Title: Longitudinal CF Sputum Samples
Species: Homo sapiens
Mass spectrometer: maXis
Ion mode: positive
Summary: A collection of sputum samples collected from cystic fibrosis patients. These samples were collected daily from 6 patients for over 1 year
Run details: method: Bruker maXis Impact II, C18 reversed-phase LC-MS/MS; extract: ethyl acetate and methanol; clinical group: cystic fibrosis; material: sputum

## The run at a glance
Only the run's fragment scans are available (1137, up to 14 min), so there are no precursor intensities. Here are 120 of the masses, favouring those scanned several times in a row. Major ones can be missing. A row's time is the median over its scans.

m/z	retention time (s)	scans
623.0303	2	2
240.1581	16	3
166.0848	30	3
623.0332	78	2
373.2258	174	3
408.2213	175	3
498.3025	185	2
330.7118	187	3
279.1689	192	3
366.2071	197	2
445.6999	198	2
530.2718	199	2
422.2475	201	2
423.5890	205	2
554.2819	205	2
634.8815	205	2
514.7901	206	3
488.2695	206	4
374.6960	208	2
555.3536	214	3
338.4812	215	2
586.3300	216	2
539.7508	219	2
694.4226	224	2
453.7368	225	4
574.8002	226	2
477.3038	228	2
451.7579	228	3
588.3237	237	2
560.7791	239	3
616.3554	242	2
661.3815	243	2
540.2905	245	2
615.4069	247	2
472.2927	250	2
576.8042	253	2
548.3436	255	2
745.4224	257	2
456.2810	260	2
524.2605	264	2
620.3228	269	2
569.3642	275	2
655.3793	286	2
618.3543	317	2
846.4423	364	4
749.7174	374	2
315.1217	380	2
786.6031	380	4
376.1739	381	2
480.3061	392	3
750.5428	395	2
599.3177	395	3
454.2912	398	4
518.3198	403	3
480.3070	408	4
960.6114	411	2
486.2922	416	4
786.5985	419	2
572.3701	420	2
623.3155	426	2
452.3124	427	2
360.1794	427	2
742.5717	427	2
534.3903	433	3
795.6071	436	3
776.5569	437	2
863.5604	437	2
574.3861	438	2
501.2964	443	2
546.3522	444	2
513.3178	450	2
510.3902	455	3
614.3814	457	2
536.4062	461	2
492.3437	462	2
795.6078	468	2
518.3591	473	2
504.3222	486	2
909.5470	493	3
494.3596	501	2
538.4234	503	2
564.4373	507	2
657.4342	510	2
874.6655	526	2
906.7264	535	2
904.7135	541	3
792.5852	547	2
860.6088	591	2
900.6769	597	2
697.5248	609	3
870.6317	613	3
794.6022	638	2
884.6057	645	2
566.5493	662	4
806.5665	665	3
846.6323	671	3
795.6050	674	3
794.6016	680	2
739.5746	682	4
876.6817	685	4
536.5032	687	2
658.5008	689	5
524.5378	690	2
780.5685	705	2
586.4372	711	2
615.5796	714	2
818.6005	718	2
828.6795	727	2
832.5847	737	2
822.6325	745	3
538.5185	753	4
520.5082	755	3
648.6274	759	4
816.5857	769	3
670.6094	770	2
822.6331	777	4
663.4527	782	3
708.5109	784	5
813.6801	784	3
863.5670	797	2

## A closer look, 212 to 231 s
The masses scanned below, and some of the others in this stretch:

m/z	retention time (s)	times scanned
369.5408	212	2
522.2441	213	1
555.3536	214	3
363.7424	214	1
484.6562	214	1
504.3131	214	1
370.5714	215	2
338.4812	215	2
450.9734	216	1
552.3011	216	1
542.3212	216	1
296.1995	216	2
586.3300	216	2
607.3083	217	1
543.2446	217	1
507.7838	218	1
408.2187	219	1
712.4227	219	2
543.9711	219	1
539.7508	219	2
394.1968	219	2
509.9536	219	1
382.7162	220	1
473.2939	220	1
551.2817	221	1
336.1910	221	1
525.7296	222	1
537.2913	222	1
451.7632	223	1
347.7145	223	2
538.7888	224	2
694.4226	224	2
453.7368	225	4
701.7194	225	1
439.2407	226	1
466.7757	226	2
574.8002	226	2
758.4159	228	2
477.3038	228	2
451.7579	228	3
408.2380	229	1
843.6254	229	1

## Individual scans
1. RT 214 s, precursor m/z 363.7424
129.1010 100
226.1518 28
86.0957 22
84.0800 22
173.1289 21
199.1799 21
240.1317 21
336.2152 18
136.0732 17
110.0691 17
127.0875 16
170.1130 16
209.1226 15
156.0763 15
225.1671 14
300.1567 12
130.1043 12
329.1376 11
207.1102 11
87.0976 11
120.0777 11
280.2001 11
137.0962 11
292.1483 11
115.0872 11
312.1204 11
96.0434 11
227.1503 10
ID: Low-mass fragments fit 86.0957 C5H12N+, 84.0800 C5H10N+.

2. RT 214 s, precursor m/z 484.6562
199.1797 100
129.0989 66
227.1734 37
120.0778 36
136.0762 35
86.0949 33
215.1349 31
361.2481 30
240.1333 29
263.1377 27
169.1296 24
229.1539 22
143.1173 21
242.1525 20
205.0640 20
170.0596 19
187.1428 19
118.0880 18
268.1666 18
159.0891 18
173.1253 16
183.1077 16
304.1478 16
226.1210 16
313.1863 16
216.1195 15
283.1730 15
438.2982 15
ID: Low-mass fragments fit 143.1173 C7H15N2O+, 86.0949 C5H12N+.

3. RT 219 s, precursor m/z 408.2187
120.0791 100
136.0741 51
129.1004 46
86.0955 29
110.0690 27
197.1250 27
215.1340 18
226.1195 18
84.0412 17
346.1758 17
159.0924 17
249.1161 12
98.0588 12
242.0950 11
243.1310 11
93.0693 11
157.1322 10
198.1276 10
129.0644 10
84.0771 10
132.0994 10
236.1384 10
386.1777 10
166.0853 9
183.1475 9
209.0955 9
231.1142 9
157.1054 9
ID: Tentative composition C25H30NO4+. This scan alone may not settle the call. (p = 0.60).
Annotated peaks:
  346.1758: C23H24NO2+ loss of C2H6O2
  231.1142: C18H15+ loss of C7H15NO4
  226.1195: C15H16NO+ loss of C10H14O3
  209.0955: C15H13O+ loss of C10H17NO3
  166.0853: C9H12NO2+
  136.0741: C8H10NO+
  120.0791: C8H10N+
  98.0588: C5H8NO+
  93.0693: C7H9+
  86.0955: C5H12N+

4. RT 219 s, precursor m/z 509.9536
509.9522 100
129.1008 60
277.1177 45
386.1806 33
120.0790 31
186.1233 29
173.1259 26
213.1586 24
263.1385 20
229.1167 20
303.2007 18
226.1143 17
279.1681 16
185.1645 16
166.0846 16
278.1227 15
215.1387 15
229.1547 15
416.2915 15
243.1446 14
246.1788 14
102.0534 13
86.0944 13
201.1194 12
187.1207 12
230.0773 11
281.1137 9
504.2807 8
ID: Low-mass fragments fit 120.0790 C8H10N+, 102.0534 C4H8NO2+.

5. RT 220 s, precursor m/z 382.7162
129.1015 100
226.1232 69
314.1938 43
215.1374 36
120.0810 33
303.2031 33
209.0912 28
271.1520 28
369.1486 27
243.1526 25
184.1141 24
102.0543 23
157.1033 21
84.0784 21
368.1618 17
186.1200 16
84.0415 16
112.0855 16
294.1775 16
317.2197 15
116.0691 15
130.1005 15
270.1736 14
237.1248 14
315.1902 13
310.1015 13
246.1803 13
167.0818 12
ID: Low-mass fragments fit 129.1015 C6H13N2O+, 116.0691 C5H10NO2+, 112.0855 C5H10N3+, 102.0543 C4H8NO2+.

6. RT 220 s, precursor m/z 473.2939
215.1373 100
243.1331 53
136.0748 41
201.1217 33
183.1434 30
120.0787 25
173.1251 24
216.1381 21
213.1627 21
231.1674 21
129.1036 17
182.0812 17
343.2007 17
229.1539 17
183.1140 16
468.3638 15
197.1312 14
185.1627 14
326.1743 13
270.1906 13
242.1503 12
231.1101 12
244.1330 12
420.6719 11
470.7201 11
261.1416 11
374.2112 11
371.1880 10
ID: Tentative composition C22H41N4O7+. This scan alone may not settle the call. (p = 0.70).
Annotated peaks:
  374.2112: C16H30N4O6+•
  371.1880: C16H27N4O6+ loss of C6H14O
  343.2007: C20H27N2O3+
  326.1743: C20H24NO3+
  261.1416: C11H21N2O5+
  243.1331: C11H19N2O4+
  231.1674: C11H23N2O3+
  231.1101: C13H15N2O2+
  229.1539: C11H21N2O3+
  215.1373: C10H19N2O3+
  213.1627: C16H21+
  201.1217: C9H17N2O3+
  197.1312: C15H17+
  185.1627: C10H21N2O+
  182.0812: C12H10N2+•
  136.0748: C8H10NO+

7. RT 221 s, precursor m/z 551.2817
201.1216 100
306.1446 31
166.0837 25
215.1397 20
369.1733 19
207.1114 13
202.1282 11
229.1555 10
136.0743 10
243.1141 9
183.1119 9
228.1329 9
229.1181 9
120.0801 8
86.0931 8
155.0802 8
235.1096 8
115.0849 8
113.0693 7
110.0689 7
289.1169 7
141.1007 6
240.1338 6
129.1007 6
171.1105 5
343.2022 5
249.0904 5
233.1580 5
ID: Likely formula C25H38N6O8 ([M+H]+, ion C25H39N6O8+). (p = 0.79).
Annotated peaks:
  369.1733: C16H25N4O6+ loss of C9H14N2O2
  306.1446: C17H22O5+•
  249.0904: C17H13O2+
  243.1141: C19H15+
  235.1096: C17H15O+
  233.1580: C9H21N4O3+
  229.1181: C11H13N6+
  228.1329: C10H18N3O3+
  215.1397: C13H17N3+•
  207.1114: C11H15N2O2+
  202.1282: C7H16N5O2+
  201.1216: C9H17N2O3+
  183.1119: C9H15N2O2+
  171.1105: C8H15N2O2+
  166.0837: C7H10N4O+•
  155.0802: C7H11N2O2+
  141.1007: C7H13N2O+
  136.0743: C8H10NO+
  129.1007: C6H13N2O+
  120.0801: C8H10N+
  115.0849: C5H11N2O+
  113.0693: C5H9N2O+

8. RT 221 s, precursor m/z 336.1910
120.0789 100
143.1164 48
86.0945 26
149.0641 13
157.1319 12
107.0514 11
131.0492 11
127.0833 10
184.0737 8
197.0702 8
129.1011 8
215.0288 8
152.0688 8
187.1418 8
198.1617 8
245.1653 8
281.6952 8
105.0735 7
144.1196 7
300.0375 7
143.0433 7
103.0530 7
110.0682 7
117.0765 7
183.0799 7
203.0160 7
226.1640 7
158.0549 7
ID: Tentative composition C17H26N3O4+. (p = 0.58).
Chance of each structure for C17H25N3O4 [M+H]+:
  Gly-Leu-Phe, CC(C)CC(NC(=O)CN)C(=O)NC(Cc1ccccc1)C(=O)O (0.36)
  Leu-Gly-Phe, CC(C)CC(N)C(=O)NCC(=O)NC(Cc1ccccc1)C(=O)O (0.03)
  something else (0.61)
Annotated peaks:
  187.1418: C9H19N2O2+ loss of C8H7NO2
  183.0799: C13H11O+
  158.0549: C5H8N3O3+ loss of C12H18O
  157.1319: C8H17N2O+ loss of C9H9NO3
  152.0688: C8H10NO2+ loss of C9H16N2O2
  143.1164: C7H15N2O+ loss of C10H11NO3
  143.0433: C5H7N2O3+ loss of C12H19NO
  129.1011: C6H13N2O+
  120.0789: C8H10N+
  103.0530: C8H7+

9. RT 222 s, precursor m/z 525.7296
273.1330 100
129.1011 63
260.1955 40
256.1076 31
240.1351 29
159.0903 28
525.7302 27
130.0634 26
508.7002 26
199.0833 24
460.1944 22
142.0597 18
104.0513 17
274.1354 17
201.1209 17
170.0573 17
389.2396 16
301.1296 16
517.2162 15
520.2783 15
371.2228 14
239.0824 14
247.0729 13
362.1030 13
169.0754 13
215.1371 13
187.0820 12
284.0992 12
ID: Mass differences fit NH3 to 508.7002. Low-mass fragments fit 159.0903 C10H11N2+, 142.0597 C5H8N3O2+, 130.0634 C9H8N+.

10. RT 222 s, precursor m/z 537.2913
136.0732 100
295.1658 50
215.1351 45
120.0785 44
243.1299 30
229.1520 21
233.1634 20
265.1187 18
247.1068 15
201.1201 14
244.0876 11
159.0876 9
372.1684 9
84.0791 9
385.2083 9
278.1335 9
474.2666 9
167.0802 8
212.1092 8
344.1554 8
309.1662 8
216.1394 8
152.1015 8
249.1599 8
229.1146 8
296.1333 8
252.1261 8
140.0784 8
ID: Likely formula C26H40N4O8 ([M+H]+, ion C26H41N4O8+). (p = 0.88). Likely class: Polypeptides. This scan alone may not settle the call.
Annotated peaks:
  385.2083: C22H29N2O4+ loss of C4H12N2O4
  309.1662: C17H25O5+
  296.1333: C11H22NO8+
  295.1658: C20H23O2+
  247.1068: C13H15N2O3+
  233.1634: C14H21N2O+
  229.1520: C11H21N2O3+
  167.0802: C8H11N2O2+
  152.1015: C4H14N3O3+
  136.0732: C6H8N4+•
  84.0791: C5H10N+

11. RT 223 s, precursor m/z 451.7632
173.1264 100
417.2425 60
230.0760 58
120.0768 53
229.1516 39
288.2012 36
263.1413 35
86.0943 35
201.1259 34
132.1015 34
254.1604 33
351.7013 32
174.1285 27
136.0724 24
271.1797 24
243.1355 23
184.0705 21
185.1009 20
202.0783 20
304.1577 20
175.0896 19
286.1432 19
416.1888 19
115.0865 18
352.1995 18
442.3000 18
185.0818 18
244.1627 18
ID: Low-mass fragments fit 132.1015 C6H14NO2+, 115.0865 C5H11N2O+.

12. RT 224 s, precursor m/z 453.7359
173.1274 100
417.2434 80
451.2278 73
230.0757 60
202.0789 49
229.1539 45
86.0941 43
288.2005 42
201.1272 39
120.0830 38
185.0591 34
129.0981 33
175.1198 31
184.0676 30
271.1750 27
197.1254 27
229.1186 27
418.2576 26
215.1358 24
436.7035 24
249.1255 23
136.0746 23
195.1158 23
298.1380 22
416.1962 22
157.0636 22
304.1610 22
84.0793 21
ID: Low-mass fragments fit 84.0793 C5H10N+.

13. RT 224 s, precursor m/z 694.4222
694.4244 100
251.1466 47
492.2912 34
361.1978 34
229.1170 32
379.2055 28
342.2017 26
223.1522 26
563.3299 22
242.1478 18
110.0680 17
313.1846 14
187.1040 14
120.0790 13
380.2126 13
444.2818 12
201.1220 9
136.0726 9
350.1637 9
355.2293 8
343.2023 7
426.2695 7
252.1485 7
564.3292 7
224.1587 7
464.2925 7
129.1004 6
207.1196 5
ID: Low-mass fragments fit 120.0790 C8H10N+.

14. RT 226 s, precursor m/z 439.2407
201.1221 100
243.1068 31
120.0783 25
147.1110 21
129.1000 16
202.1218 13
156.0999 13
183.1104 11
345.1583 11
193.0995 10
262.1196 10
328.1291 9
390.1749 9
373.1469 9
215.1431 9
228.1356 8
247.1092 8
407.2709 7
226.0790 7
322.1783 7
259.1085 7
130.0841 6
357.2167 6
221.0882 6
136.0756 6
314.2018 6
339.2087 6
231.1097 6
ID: Tentative composition C22H35N2O7+. This scan alone may not settle the call. (p = 0.70).
Annotated peaks:
  339.2087: C14H31N2O7+ loss of C8H4
  322.1783: C21H24NO2+
  243.1068: C11H17NO5+•
  231.1097: C13H15N2O2+
  228.1356: C15H18NO+
  202.1218: C13H16NO+
  201.1221: C9H17N2O3+
  193.0995: C15H13+
  183.1104: C9H15N2O2+
  156.0999: C8H14NO2+
  147.1110: C6H15N2O2+

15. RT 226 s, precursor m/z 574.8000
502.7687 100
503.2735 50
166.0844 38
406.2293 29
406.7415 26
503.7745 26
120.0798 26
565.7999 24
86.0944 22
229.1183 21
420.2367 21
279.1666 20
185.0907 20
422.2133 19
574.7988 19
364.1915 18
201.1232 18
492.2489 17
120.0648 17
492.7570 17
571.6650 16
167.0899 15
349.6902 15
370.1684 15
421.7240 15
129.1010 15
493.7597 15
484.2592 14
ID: Low-mass fragments fit 120.0798 C8H10N+, 120.0648 C4H10NO3+.

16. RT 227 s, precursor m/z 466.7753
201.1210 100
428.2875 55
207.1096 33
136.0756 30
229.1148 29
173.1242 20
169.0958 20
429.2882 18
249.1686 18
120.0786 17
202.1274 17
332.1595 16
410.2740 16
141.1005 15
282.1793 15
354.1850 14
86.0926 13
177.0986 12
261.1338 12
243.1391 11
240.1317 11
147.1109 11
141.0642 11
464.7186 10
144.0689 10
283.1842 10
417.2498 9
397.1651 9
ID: Low-mass fragments fit 147.1109 C6H15N2O2+, 141.0642 C6H9N2O2+.

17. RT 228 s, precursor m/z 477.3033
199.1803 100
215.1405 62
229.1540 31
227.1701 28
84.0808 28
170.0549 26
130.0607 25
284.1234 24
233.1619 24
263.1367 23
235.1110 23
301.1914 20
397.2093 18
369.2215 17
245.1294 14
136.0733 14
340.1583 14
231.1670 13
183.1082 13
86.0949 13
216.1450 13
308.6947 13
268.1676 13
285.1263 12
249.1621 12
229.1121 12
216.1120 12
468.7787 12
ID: Low-mass fragments fit 86.0949 C5H12N+, 84.0808 C5H10N+.

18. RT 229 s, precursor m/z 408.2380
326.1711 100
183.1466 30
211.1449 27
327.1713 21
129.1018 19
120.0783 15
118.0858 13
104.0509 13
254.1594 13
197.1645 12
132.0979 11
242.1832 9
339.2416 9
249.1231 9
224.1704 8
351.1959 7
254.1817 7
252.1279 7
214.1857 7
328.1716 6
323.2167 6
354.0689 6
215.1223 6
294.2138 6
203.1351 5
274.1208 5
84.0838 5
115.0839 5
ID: Low-mass fragments fit 129.1018 C6H13N2O+, 118.0858 C5H12NO2+.

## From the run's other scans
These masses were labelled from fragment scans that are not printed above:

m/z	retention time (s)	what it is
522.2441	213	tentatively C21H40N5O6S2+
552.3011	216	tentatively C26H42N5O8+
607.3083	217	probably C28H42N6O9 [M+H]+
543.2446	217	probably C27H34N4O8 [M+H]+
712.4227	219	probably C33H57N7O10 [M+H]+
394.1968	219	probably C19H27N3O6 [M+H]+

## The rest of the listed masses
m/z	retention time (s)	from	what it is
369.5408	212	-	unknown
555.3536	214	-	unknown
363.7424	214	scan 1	unknown
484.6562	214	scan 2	unknown
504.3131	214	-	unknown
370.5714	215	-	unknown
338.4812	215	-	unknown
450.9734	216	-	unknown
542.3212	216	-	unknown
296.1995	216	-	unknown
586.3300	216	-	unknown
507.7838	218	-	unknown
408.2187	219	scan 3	tentatively C25H30NO4+
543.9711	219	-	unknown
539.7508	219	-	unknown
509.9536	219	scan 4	unknown
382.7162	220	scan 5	unknown
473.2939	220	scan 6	tentatively C22H41N4O7+
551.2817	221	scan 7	probably C25H38N6O8 [M+H]+
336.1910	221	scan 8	tentatively C17H26N3O4+
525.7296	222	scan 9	unknown
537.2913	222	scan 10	probably C26H40N4O8 [M+H]+
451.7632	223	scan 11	unknown
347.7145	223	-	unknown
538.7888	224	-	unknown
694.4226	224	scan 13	unknown
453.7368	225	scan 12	unknown
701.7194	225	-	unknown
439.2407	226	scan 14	tentatively C22H35N2O7+
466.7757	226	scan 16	unknown
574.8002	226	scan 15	unknown
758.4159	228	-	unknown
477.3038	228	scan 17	unknown
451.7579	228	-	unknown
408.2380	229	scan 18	unknown
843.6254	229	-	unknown